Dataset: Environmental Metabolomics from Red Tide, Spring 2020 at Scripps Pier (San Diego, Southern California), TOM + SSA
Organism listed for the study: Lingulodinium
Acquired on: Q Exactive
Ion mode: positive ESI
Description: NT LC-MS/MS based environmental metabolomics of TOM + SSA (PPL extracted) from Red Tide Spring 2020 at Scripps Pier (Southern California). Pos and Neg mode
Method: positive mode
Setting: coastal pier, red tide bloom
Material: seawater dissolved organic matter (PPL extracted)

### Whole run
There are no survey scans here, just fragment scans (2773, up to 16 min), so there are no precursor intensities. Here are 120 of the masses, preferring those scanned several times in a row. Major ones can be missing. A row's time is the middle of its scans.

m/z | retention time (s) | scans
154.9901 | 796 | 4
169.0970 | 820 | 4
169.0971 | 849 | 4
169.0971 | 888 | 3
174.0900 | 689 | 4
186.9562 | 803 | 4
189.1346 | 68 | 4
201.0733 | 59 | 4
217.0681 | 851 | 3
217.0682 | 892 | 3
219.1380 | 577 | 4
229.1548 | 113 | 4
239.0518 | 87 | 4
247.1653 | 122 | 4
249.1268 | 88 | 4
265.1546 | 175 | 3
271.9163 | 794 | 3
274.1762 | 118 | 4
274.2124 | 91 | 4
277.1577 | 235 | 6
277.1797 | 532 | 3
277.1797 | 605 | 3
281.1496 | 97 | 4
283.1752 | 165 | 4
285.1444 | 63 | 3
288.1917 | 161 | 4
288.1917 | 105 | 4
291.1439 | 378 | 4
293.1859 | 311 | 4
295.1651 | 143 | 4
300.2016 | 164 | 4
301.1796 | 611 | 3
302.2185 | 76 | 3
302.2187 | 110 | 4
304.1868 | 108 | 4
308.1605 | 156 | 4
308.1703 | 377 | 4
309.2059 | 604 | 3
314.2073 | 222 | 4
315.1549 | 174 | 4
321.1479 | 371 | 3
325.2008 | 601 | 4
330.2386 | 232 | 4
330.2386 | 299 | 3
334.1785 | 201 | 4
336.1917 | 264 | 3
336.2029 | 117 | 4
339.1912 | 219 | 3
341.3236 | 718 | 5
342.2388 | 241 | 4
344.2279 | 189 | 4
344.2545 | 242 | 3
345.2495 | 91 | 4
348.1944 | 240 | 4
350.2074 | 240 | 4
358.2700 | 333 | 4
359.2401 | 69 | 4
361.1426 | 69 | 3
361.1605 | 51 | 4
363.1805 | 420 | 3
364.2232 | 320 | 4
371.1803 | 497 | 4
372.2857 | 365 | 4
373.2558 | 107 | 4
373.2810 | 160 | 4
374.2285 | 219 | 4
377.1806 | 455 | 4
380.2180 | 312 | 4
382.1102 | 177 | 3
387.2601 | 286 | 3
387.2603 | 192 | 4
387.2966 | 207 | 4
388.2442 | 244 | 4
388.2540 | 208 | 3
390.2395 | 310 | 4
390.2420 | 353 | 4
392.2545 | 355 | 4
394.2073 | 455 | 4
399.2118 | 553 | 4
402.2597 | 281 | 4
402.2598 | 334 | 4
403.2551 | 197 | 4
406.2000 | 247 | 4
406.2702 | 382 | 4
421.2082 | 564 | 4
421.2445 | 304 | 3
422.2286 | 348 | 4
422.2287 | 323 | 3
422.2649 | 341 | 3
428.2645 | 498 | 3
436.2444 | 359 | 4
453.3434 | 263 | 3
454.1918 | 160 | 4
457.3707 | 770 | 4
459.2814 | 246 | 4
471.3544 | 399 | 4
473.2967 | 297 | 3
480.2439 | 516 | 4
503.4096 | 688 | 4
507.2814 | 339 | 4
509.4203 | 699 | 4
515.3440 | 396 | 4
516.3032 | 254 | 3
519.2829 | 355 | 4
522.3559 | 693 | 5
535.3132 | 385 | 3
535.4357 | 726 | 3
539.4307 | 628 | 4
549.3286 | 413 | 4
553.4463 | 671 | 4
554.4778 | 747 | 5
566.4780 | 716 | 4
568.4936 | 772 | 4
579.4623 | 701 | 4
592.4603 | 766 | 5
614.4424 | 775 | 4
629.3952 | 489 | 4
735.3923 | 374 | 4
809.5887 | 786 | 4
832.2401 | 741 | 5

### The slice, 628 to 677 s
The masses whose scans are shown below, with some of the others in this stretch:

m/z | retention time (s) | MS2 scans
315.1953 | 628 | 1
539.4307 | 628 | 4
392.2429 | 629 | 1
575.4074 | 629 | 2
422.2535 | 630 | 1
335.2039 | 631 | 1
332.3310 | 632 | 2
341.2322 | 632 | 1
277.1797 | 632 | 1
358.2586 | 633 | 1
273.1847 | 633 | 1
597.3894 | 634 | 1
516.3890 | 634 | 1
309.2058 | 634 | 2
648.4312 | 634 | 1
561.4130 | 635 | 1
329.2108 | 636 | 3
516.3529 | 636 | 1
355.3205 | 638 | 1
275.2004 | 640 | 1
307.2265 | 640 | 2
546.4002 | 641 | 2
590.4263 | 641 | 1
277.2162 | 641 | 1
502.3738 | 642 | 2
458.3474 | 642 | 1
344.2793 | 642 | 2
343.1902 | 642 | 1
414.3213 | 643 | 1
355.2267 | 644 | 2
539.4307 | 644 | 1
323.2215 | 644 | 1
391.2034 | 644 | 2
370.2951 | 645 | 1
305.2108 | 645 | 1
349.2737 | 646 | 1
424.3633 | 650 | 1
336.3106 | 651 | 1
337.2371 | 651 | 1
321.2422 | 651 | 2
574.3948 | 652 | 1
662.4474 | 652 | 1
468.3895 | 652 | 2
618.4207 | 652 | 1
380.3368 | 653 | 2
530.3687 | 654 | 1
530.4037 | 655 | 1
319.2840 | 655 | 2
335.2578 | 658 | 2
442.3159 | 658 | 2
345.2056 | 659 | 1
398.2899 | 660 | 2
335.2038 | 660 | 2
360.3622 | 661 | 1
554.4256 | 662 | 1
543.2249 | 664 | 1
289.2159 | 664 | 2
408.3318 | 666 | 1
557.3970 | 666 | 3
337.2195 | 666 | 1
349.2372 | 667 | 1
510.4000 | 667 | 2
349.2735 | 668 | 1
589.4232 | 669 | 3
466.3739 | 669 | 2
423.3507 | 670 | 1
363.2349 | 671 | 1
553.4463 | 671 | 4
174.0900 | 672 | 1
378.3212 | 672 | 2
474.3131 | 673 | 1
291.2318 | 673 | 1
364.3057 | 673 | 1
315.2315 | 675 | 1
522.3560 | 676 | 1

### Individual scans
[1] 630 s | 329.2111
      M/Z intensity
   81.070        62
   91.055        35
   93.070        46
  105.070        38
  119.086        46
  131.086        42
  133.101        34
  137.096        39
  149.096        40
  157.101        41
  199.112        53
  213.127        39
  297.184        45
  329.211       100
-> Ion formula C21H29O3+; adduct and structure open.
Fragment ions:
  329.211 precursor
  297.184 C20H25O2+ loss of CH4O
  213.127 C15H17O+
  199.112 C14H15O+
  157.101 C12H13+
  149.096 C10H13O+
  137.096 C9H13O+
  133.101 C10H13+
  131.086 C10H11+
  119.086 C9H11+
  105.070 C8H9+
  93.070 C7H9+
  91.055 C7H7+
  81.070 C6H9+

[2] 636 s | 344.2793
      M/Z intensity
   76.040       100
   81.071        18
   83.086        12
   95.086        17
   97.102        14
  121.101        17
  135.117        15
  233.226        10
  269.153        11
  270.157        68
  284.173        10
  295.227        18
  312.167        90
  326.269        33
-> Ion formula C19H38NO4+; adduct and structure open. Class: Carboxylic acids and derivatives.
Fragment ions:
  326.269 C19H36NO3+ loss of H2O
  295.227 C18H31O3+
  233.226 C17H29+
  135.117 C10H15+
  121.101 C9H13+
  97.102 C7H13+
  95.086 C7H11+
  83.086 C6H11+
  81.071 C6H9+
  76.040 C2H6NO2+

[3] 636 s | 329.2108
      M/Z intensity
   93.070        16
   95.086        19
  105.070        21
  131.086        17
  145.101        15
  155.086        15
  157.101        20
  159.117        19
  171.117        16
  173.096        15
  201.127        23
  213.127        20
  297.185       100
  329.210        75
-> Ion formula C21H29O3+; adduct and structure open.
Fragment ions:
  329.210 precursor
  297.185 C20H25O2+ loss of CH4O
  213.127 C15H17O+
  201.127 C14H17O+
  173.096 C12H13O+
  171.117 C13H15+
  159.117 C12H15+
  157.101 C12H13+
  155.086 C12H11+
  145.101 C11H13+
  131.086 C10H11+
  105.070 C8H9+
  95.086 C7H11+
  93.070 C7H9+

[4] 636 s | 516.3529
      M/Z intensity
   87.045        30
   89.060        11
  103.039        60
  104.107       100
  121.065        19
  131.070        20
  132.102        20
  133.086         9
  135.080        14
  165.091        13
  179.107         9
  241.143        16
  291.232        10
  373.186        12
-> Ion formula probably C27H50NO8+.
Fragment ions:
  373.186 C18H29O8+
  291.232 C19H31O2+
  241.143 C13H21O4+
  179.107 C11H15O2+
  165.091 C10H13O2+
  135.080 C9H11O+
  131.070 C6H11O3+
  121.065 C8H9O+
  103.039 C4H7O3+
  87.045 C4H7O2+

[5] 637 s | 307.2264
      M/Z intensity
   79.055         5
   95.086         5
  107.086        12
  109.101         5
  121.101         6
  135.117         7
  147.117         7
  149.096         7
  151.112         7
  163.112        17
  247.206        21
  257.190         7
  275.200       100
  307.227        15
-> C19H31O3+; most likely C19H30O3 as [M+H]+. No structure assigned.
Fragment ions:
  307.227 precursor
  275.200 C18H27O2+ loss of CH4O
  257.190 C18H25O+
  247.206 C17H27O+ loss of C2H4O2
  163.112 C11H15O+
  151.112 C10H15O+
  149.096 C10H13O+
  147.117 C11H15+
  135.117 C10H15+
  121.101 C9H13+
  109.101 C8H13+
  107.086 C8H11+
  95.086 C7H11+
  79.055 C6H7+

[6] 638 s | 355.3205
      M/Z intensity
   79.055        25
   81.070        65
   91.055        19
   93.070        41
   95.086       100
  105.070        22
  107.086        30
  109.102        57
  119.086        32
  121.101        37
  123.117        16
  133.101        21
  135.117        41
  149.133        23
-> Ion formula probably C22H43O3+.
Fragment ions:
  149.133 C11H17+
  135.117 C10H15+
  133.101 C10H13+
  123.117 C9H15+
  121.101 C9H13+
  119.086 C9H11+
  109.102 C8H13+
  107.086 C8H11+
  105.070 C8H9+
  95.086 C7H11+
  93.070 C7H9+
  91.055 C7H7+
  81.070 C6H9+
  79.055 C6H7+

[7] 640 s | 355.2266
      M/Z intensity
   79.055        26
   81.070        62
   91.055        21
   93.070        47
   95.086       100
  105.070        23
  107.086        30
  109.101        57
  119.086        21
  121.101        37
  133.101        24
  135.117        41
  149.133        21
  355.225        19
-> Ion formula C23H31O3+; adduct and structure open.
Fragment ions:
  355.225 precursor
  149.133 C11H17+
  135.117 C10H15+
  133.101 C10H13+
  121.101 C9H13+
  119.086 C9H11+
  109.101 C8H13+
  107.086 C8H11+
  105.070 C8H9+
  95.086 C7H11+
  93.070 C7H9+
  91.055 C7H7+
  81.070 C6H9+
  79.055 C6H7+

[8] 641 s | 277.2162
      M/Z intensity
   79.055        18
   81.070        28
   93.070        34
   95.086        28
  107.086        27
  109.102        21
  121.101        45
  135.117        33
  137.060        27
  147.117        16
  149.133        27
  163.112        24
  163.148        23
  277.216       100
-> Ion formula C18H29O2+; adduct and structure open.
Fragment ions:
  277.216 precursor
  163.148 C12H19+
  163.112 C11H15O+
  149.133 C11H17+
  147.117 C11H15+
  137.060 C8H9O2+
  135.117 C10H15+
  121.101 C9H13+
  109.102 C8H13+
  107.086 C8H11+
  95.086 C7H11+
  93.070 C7H9+
  81.070 C6H9+
  79.055 C6H7+

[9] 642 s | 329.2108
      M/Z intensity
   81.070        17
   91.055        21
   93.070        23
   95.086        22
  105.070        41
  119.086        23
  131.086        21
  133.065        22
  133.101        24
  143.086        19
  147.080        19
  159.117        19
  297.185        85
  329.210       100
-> Level 3: related to the [M+H]+ ion of 4-Androsten-11beta-ol-3,17-dione, CC12CC(O)C3C(CCC4=CC(=O)CCC43C)C1CCC2=O, with +C2H2 (+26.0157 Da). Ion C21H29O3+, neutral C21H28O3. The link is tentative.
Fragment ions:
  329.210 precursor
  159.117 C12H15+
  147.080 C10H11O+
  143.086 C11H11+
  133.101 C10H13+
  133.065 C9H9O+
  131.086 C10H11+
  119.086 C9H11+
  105.070 C8H9+
  95.086 C7H11+
  93.070 C7H9+
  91.055 C7H7+
  81.070 C6H9+

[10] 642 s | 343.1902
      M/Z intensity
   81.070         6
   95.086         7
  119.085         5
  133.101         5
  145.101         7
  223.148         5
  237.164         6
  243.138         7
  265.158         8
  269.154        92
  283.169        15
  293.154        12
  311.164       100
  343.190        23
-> Ion formula C21H27O4+; adduct and structure open.
Fragment ions:
  343.190 precursor
  311.164 C20H23O3+ loss of CH4O
  293.154 C20H21O2+
  283.169 C19H23O2+ loss of C2H4O2
  269.154 C18H21O2+ loss of C3H6O2
  265.158 C19H21O+ loss of C2H6O3
  243.138 C16H19O2+
  237.164 C18H21+
  223.148 C17H19+
  145.101 C11H13+
  133.101 C10H13+
  119.085 C9H11+
  95.086 C7H11+
  81.070 C6H9+

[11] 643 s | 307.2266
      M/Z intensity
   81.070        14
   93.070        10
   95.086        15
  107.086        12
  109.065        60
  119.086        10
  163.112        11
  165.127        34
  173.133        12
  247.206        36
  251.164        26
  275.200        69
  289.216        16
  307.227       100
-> Ion formula C19H31O3+; adduct and structure open.
Ranked candidates for C19H30O3 [M+H]+:
  CCC=CCC1=C(CCCCCCCC(=O)OC)CCC1=O (in silico): 0.13
  CCCC=CC1=C(CCCCCCCC(=O)OC)C(=O)CC1: 0.10
  methyl 8-(5-hexylidenefuran-2-ylidene)octanoate, CCCCCC=c1ccc(=CCCCCCCC(=O)OC)o1: 0.04
  CCCCC=CC1=C(CCCCCCC(=O)OC)C(=O)CC1: 0.04
  something else: 0.69
Fragment ions:
  307.227 precursor
  289.216 C19H29O2+ loss of H2O
  275.200 C18H27O2+ loss of CH4O
  251.164 C15H23O3+ loss of C4H8
  247.206 C17H27O+ loss of C2H4O2
  173.133 C13H17+
  165.127 C11H17O+
  163.112 C11H15O+
  119.086 C9H11+
  109.065 C7H9O+
  107.086 C8H11+
  95.086 C7H11+
  93.070 C7H9+
  81.070 C6H9+

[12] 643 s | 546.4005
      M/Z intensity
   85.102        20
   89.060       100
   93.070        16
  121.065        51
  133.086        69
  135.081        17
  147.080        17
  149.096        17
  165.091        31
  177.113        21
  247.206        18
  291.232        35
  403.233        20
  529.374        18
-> Ion formula C29H56NO8+; adduct and structure open.
Fragment ions:
  529.374 C29H53O8+ loss of NH3
  403.233 C20H35O8+
  291.232 C19H31O2+
  247.206 C17H27O+
  165.091 C10H13O2+
  149.096 C10H13O+
  147.080 C10H11O+
  135.081 C9H11O+
  121.065 C8H9O+
  93.070 C7H9+
  85.102 C6H13+

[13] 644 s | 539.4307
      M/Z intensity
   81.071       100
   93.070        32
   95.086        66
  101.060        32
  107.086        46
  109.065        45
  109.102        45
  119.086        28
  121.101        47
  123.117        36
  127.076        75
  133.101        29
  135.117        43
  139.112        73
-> Ion formula probably C32H59O6+. Another ion of the same compound would help confirm this.
Fragment ions:
  139.112 C9H15O+
  135.117 C10H15+
  133.101 C10H13+
  127.076 C7H11O2+
  123.117 C9H15+
  121.101 C9H13+
  119.086 C9H11+
  109.102 C8H13+
  109.065 C7H9O+
  107.086 C8H11+
  101.060 C5H9O2+
  95.086 C7H11+
  93.070 C7H9+
  81.071 C6H9+

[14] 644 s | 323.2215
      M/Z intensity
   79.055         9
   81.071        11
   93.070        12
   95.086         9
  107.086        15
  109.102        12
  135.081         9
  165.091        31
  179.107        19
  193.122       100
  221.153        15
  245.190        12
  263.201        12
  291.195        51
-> C19H31O4+; most likely C19H30O4 as [M+H]+. No structure assigned.
Fragment ions:
  291.195 C18H27O3+ loss of CH4O
  263.201 C17H27O2+ loss of C2H4O2
  245.190 C17H25O+ loss of C2H6O3
  221.153 C14H21O2+
  193.122 C12H17O2+
  179.107 C11H15O2+
  165.091 C10H13O2+
  135.081 C9H11O+
  109.102 C8H13+
  107.086 C8H11+
  95.086 C7H11+
  93.070 C7H9+
  81.071 C6H9+
  79.055 C6H7+

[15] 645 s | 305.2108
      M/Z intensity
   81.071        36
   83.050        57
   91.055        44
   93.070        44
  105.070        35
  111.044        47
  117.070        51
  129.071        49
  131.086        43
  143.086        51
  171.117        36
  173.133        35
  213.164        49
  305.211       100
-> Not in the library, but it fragments like Dehydroepiandrosterone (CC12CCC3C(CC=C4CC(O)CCC43C)C1CCC2=O) offset by +15.9949 = +O. Ion C19H29O3+, neutral C19H28O3. The link is tentative.
Fragment ions:
  305.211 precursor
  213.164 C16H21+ loss of C3H8O3
  173.133 C13H17+
  171.117 C13H15+
  143.086 C11H11+
  131.086 C10H11+
  129.071 C10H9+
  117.070 C9H9+
  111.044 C6H7O2+
  105.070 C8H9+
  93.070 C7H9+
  91.055 C7H7+
  83.050 C5H7O+
  81.071 C6H9+

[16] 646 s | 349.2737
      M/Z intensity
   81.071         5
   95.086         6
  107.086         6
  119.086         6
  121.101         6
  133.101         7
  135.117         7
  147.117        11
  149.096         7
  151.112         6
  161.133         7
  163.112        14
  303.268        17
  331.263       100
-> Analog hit: FA 18:3 | [M+H-H2O]+ | delta +88.0524 | +C4H8O2. Ion formula C22H37O3+. The link is tentative.
Fragment ions:
  331.263 C22H35O2+ loss of H2O
  161.133 C12H17+
  151.112 C10H15O+
  149.096 C10H13O+
  147.117 C11H15+
  135.117 C10H15+
  133.101 C10H13+
  121.101 C9H13+
  119.086 C9H11+
  107.086 C8H11+
  95.086 C7H11+
  81.071 C6H9+

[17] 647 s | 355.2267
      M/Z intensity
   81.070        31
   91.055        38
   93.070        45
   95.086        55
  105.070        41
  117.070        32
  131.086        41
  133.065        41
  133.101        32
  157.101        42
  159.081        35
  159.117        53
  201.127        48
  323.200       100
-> Ion formula C23H31O3+; adduct and structure open.
Fragment ions:
  323.200 C22H27O2+ loss of CH4O
  201.127 C14H17O+
  159.117 C12H15+
  159.081 C11H11O+
  157.101 C12H13+
  133.101 C10H13+
  133.065 C9H9O+
  131.086 C10H11+
  117.070 C9H9+
  105.070 C8H9+
  95.086 C7H11+
  93.070 C7H9+
  91.055 C7H7+
  81.070 C6H9+

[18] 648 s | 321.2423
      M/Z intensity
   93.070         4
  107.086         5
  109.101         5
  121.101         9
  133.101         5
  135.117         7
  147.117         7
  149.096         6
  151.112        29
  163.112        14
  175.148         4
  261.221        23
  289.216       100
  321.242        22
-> Ion formula C20H33O3+; adduct and structure open.
Fragment ions:
  321.242 precursor
  289.216 C19H29O2+ loss of CH4O
  261.221 C18H29O+ loss of C2H4O2
  175.148 C13H19+
  163.112 C11H15O+
  151.112 C10H15O+
  149.096 C10H13O+
  147.117 C11H15+
  135.117 C10H15+
  133.101 C10H13+
  121.101 C9H13+
  109.101 C8H13+
  107.086 C8H11+
  93.070 C7H9+

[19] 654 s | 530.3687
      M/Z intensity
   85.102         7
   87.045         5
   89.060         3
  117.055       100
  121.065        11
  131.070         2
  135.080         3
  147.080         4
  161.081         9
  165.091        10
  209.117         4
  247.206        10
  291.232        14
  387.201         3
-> [M+NH4]+ of C28H48O8; a weak lead is CCCCCCCCCc1ccc(OCCOCCOCCOCCOCCOCC(=O)OC)cc1 or something close to it.
Ranked candidates for C28H48O8 [M+NH4]+:
  CCCCCCCCCc1ccc(OCCOCCOCCOCCOCCOCC(=O)OC)cc1: 0.27
  CCCCCCC(C)(C)c1ccc(OCCOCCOCCOCCOCCOCC(=O)OC)cc1 (in silico): 0.09
  something else: 0.64
Fragment ions:
  291.232 C19H31O2+
  247.206 C17H27O+
  165.091 C10H13O2+
  161.081 C7H13O4+
  147.080 C10H11O+
  121.065 C8H9O+
  117.055 C5H9O3+
  87.045 C4H7O2+
  85.102 C6H13+

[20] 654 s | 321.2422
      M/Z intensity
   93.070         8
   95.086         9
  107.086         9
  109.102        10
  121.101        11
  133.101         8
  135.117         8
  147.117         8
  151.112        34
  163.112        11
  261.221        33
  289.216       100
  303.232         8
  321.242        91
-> Ion formula C20H33O3+; adduct and structure open.
Fragment ions:
  321.242 precursor
  303.232 C20H31O2+ loss of H2O
  289.216 C19H29O2+ loss of CH4O
  261.221 C18H29O+ loss of C2H4O2
  163.112 C11H15O+
  151.112 C10H15O+
  147.117 C11H15+
  135.117 C10H15+
  133.101 C10H13+
  121.101 C9H13+
  109.102 C8H13+
  107.086 C8H11+
  95.086 C7H11+
  93.070 C7H9+

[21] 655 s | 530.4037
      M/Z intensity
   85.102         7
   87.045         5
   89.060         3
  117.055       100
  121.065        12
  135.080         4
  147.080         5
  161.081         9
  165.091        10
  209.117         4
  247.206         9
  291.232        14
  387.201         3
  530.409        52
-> C29H56NO7+; most likely C29H52O7 as [M+NH4]+. No structure assigned.
Fragment ions:
  530.409 precursor
  291.232 C19H31O2+
  247.206 C17H27O+
  165.091 C10H13O2+
  161.081 C7H13O4+
  147.080 C10H11O+
  121.065 C8H9O+
  117.055 C5H9O3+
  87.045 C4H7O2+
  85.102 C6H13+

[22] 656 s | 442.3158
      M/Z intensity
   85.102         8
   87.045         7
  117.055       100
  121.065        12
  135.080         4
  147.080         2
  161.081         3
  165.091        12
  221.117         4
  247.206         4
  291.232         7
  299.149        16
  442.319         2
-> C24H44NO6+; most likely C24H40O6 as [M+NH4]+. No structure assigned. Class: Phenol ethers.
Ranked candidates for C24H40O6 [M+NH4]+:
  CCCCCCCCCc1ccc(OCCOCCOCCOCC(=O)OC)cc1: 0.43
  CCCCCCC(C)(C)c1ccc(OCCOCCOCCOCC(=O)OC)cc1 (in silico): 0.04
  something else: 0.53
Fragment ions:
  442.319 precursor
  299.149 C15H23O6+
  291.232 C19H31O2+
  247.206 C17H27O+
  165.091 C10H13O2+
  121.065 C8H9O+
  117.055 C5H9O3+
  87.045 C4H7O2+
  85.102 C6H13+

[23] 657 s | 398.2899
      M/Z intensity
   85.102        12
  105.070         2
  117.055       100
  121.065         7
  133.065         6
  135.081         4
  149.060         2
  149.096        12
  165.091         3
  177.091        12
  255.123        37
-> Ion formula C22H40NO5+; adduct and structure open. Class: Phenol ethers.
Fragment ions:
  255.123 C13H19O5+
  177.091 C11H13O2+
  149.096 C10H13O+
  133.065 C9H9O+
  121.065 C8H9O+
  117.055 C5H9O3+
  85.102 C6H13+

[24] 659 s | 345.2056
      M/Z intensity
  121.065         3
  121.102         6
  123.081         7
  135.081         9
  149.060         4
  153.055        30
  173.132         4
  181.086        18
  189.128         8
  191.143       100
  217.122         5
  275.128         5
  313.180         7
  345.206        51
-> Ion formula C21H29O4+; adduct and structure open.
Fragment ions:
  345.206 precursor
  313.180 C20H25O3+ loss of CH4O
  275.128 C16H19O4+ loss of C5H10
  217.122 C14H17O2+
  191.143 C13H19O+
  189.128 C13H17O+
  181.086 C10H13O3+
  173.132 C13H17+
  153.055 C8H9O3+
  149.060 C9H9O2+
  135.081 C9H11O+
  123.081 C8H11O+
  121.102 C9H13+

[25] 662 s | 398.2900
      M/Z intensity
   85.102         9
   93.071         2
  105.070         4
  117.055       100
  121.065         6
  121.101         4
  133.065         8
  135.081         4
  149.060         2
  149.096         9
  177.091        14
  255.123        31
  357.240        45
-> C22H40NO5+; most likely C22H36O5 as [M+NH4]+. No structure assigned. Class: Phenol ethers.
Fragment ions:
  255.123 C13H19O5+
  177.091 C11H13O2+
  149.096 C10H13O+
  133.065 C9H9O+
  121.065 C8H9O+
  117.055 C5H9O3+
  85.102 C6H13+

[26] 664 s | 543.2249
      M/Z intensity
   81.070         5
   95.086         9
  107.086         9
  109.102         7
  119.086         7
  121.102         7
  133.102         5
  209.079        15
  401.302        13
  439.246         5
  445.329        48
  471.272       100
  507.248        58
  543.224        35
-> By mass alone: 133.102 C10H13+, 109.102 C8H13+, 107.086 C8H11+, 95.086 C7H11+, 81.070 C6H9+. No formula scored well. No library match.

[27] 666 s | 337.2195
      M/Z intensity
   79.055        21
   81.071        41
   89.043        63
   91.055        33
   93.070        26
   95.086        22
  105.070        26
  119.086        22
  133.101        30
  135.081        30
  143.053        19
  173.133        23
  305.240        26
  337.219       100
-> Candidate ion formulas, none certain: C20H33O2S+, score 0.85. If C20H33O2S+: fragments: 173.133 C13H17+, 143.053 C7H11OS+, 135.081 C9H11O+, 133.101 C10H13+, 119.086 C9H11+, 105.070 C8H9+, 95.086 C7H11+, 93.070 C7H9+, 91.055 C7H7+, 89.043 C4H9S+, 81.071 C6H9+, 79.055 C6H7+. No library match. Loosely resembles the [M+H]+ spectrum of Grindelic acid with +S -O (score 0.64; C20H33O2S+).

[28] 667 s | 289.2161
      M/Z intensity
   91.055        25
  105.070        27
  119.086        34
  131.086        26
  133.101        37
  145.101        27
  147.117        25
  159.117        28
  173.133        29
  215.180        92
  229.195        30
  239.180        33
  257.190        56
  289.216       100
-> Ion formula C19H29O2+; adduct and structure open.
Fragment ions:
  289.216 precursor
  257.190 C18H25O+ loss of CH4O
  239.180 C18H23+
  229.195 C17H25+ loss of C2H4O2
  215.180 C16H23+ loss of C3H6O2
  173.133 C13H17+
  159.117 C12H15+
  147.117 C11H15+
  145.101 C11H13+
  133.101 C10H13+
  131.086 C10H11+
  119.086 C9H11+
  105.070 C8H9+
  91.055 C7H7+

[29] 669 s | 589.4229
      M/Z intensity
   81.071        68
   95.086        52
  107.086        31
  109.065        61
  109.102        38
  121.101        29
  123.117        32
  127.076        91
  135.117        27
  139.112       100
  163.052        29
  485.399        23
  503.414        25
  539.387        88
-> By mass alone: 139.112 C9H15O+, 135.117 C10H15+, 127.076 C7H11O2+, 123.117 C9H15+, 121.101 C9H13+, 109.102 C8H13+, 109.065 C7H9O+, 107.086 C8H11+, 95.086 C7H11+. Candidate ion formulas, none certain: C32H62O7P+, score 0.49. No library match.

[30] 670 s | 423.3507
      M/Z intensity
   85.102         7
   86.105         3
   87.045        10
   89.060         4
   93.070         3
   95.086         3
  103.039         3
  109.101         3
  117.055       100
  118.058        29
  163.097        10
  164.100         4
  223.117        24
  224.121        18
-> Ion formula probably C22H48NO6+. The selected precursor is its M+1 isotope peak.

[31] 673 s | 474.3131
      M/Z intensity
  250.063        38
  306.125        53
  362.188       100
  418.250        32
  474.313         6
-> Ion formula probably C28H45NO3P+.
Ranked candidates for C28H44NO3P [M+H]+:
  CC(C)(C)c1ccc(OP(N)(=O)Oc2ccc(C(C)(C)C)cc2C(C)(C)C)c(C(C)(C)C)c1 (in silico): 0.18
  something else: 0.82
Fragment ions:
  474.313 precursor
  418.250 C24H37NO3P+ loss of C4H8
  362.188 C20H29NO3P+
  306.125 C16H21NO3P+
  250.063 C12H13NO3P+

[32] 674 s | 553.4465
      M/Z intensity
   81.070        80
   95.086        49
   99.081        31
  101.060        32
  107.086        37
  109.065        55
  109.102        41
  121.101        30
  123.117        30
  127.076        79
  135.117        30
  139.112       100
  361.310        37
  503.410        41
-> Ion formula probably C33H61O6+. Another ion of the same compound would help confirm this.
Fragment ions:
  503.410 C32H55O4+
  361.310 C24H41O2+
  139.112 C9H15O+
  135.117 C10H15+
  127.076 C7H11O2+
  123.117 C9H15+
  121.101 C9H13+
  109.102 C8H13+
  109.065 C7H9O+
  107.086 C8H11+
  101.060 C5H9O2+
  99.081 C6H11O+
  95.086 C7H11+
  81.070 C6H9+

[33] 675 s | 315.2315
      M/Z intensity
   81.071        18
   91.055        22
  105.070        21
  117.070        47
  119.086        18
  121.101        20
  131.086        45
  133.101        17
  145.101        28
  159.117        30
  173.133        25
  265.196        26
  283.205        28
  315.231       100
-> A weak lead: FA 20:5;O methyl ester, C21H32O3, [M+H-H2O]+.
Fragment ions:
  315.231 precursor
  283.205 C20H27O+ loss of CH4O
  265.196 C20H25+
  173.133 C13H17+
  159.117 C12H15+
  145.101 C11H13+
  133.101 C10H13+
  131.086 C10H11+
  121.101 C9H13+
  119.086 C9H11+
  117.070 C9H9+
  105.070 C8H9+
  91.055 C7H7+
  81.071 C6H9+

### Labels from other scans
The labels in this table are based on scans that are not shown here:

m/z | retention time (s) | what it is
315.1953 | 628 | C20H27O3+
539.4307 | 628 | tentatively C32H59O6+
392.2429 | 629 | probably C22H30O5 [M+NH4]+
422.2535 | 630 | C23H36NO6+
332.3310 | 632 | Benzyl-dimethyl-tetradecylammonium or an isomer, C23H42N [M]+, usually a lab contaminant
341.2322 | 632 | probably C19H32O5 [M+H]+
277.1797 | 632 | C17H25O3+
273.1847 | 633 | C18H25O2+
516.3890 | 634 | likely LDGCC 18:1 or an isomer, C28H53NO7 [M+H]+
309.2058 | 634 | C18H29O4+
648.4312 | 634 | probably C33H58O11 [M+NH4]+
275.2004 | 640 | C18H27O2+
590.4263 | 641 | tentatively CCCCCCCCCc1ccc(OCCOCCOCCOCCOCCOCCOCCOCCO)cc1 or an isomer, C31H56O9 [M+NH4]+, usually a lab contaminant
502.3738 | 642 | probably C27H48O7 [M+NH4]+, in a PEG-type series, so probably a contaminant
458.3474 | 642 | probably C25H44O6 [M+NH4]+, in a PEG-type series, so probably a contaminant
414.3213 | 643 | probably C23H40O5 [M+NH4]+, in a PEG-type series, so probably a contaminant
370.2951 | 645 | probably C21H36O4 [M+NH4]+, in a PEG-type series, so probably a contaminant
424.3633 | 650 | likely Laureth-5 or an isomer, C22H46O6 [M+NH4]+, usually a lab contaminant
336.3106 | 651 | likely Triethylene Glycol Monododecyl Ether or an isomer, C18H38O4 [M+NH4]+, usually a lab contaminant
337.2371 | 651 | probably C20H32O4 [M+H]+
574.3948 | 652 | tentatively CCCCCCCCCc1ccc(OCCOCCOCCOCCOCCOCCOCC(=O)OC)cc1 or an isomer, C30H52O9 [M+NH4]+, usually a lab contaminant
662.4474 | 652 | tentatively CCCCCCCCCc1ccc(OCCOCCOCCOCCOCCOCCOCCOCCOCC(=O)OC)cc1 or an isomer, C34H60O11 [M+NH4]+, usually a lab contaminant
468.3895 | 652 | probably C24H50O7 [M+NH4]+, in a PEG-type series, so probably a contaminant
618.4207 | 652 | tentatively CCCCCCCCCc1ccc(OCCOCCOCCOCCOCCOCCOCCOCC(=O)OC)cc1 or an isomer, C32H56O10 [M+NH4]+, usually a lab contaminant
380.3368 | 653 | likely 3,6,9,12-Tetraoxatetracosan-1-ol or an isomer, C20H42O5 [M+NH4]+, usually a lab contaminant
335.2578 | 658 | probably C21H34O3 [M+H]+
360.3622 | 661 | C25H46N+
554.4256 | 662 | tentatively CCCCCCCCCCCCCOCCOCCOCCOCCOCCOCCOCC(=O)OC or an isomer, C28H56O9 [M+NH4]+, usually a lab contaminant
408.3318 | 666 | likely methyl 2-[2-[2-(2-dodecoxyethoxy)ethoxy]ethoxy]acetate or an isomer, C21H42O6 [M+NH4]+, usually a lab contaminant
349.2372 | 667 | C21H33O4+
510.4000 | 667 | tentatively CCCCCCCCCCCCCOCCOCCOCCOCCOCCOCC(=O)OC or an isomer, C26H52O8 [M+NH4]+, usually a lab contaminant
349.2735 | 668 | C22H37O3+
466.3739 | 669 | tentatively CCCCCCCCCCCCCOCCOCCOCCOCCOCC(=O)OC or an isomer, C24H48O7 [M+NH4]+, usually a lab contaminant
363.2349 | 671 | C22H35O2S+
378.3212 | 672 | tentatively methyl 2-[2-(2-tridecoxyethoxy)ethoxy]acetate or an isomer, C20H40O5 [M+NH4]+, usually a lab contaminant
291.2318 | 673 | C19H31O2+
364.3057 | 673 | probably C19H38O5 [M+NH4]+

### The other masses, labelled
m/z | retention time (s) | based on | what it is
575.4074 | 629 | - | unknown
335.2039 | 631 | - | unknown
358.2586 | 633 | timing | probably [M+NH4]+ of the molecule that gives 341.2322 (C19H32O5)
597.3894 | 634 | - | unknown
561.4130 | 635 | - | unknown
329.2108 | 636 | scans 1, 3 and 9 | probably C21H28O3 [M+H]+
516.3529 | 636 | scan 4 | tentatively C27H50NO8+
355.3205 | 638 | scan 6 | tentatively C22H43O3+
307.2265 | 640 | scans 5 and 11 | probably C19H30O3 [M+H]+
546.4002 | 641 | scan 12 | C29H56NO8+, in a PEG-type series, so probably a contaminant
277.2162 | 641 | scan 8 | C18H29O2+
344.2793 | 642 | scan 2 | C19H38NO4+
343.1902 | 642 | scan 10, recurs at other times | C21H27O4+ (perhaps background, or a peak's tail)
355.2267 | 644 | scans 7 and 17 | C23H31O3+
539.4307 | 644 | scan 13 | tentatively C32H59O6+
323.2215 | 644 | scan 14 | probably C19H30O4 [M+H]+
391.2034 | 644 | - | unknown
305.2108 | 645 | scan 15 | C19H29O3+
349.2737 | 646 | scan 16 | C22H37O3+
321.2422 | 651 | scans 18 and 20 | C20H33O3+
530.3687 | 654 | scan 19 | tentatively CCCCCCCCCc1ccc(OCCOCCOCCOCCOCCOCC(=O)OC)cc1 or an isomer, C28H48O8 [M+NH4]+, usually a lab contaminant
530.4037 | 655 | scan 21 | probably C29H52O7 [M+NH4]+
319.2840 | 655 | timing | probably [M+H]+ of the molecule that gives 336.3106 (likely Triethylene Glycol Monododecyl Ether or an isomer), usually a lab contaminant
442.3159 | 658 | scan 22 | probably C24H40O6 [M+NH4]+
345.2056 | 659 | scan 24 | C21H29O4+
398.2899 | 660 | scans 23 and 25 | probably C22H36O5 [M+NH4]+
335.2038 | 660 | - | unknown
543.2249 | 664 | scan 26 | unknown
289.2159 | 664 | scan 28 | C19H29O2+
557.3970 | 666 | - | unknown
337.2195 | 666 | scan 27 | unknown
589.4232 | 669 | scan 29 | unknown
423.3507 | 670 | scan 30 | perhaps an isotope peak of C22H48NO6+
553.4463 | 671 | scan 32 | tentatively C33H61O6+
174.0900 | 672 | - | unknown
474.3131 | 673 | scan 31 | tentatively C28H45NO3P+
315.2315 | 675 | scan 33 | tentatively FA 20:5;O methyl ester, C21H32O3 [M+H-H2O]+
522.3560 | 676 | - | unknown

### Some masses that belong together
- At 632 s, 2 masses probably come from one molecule, C19H32O5: 341.2322 [M+H]+ and 358.2586 [M+NH4]+.
- At 651 s, 2 masses probably come from one molecule, likely Triethylene Glycol Monododecyl Ether or an isomer (C18H38O4), usually a lab contaminant: 336.3106 [M+NH4]+ and 319.2840 [M+H]+.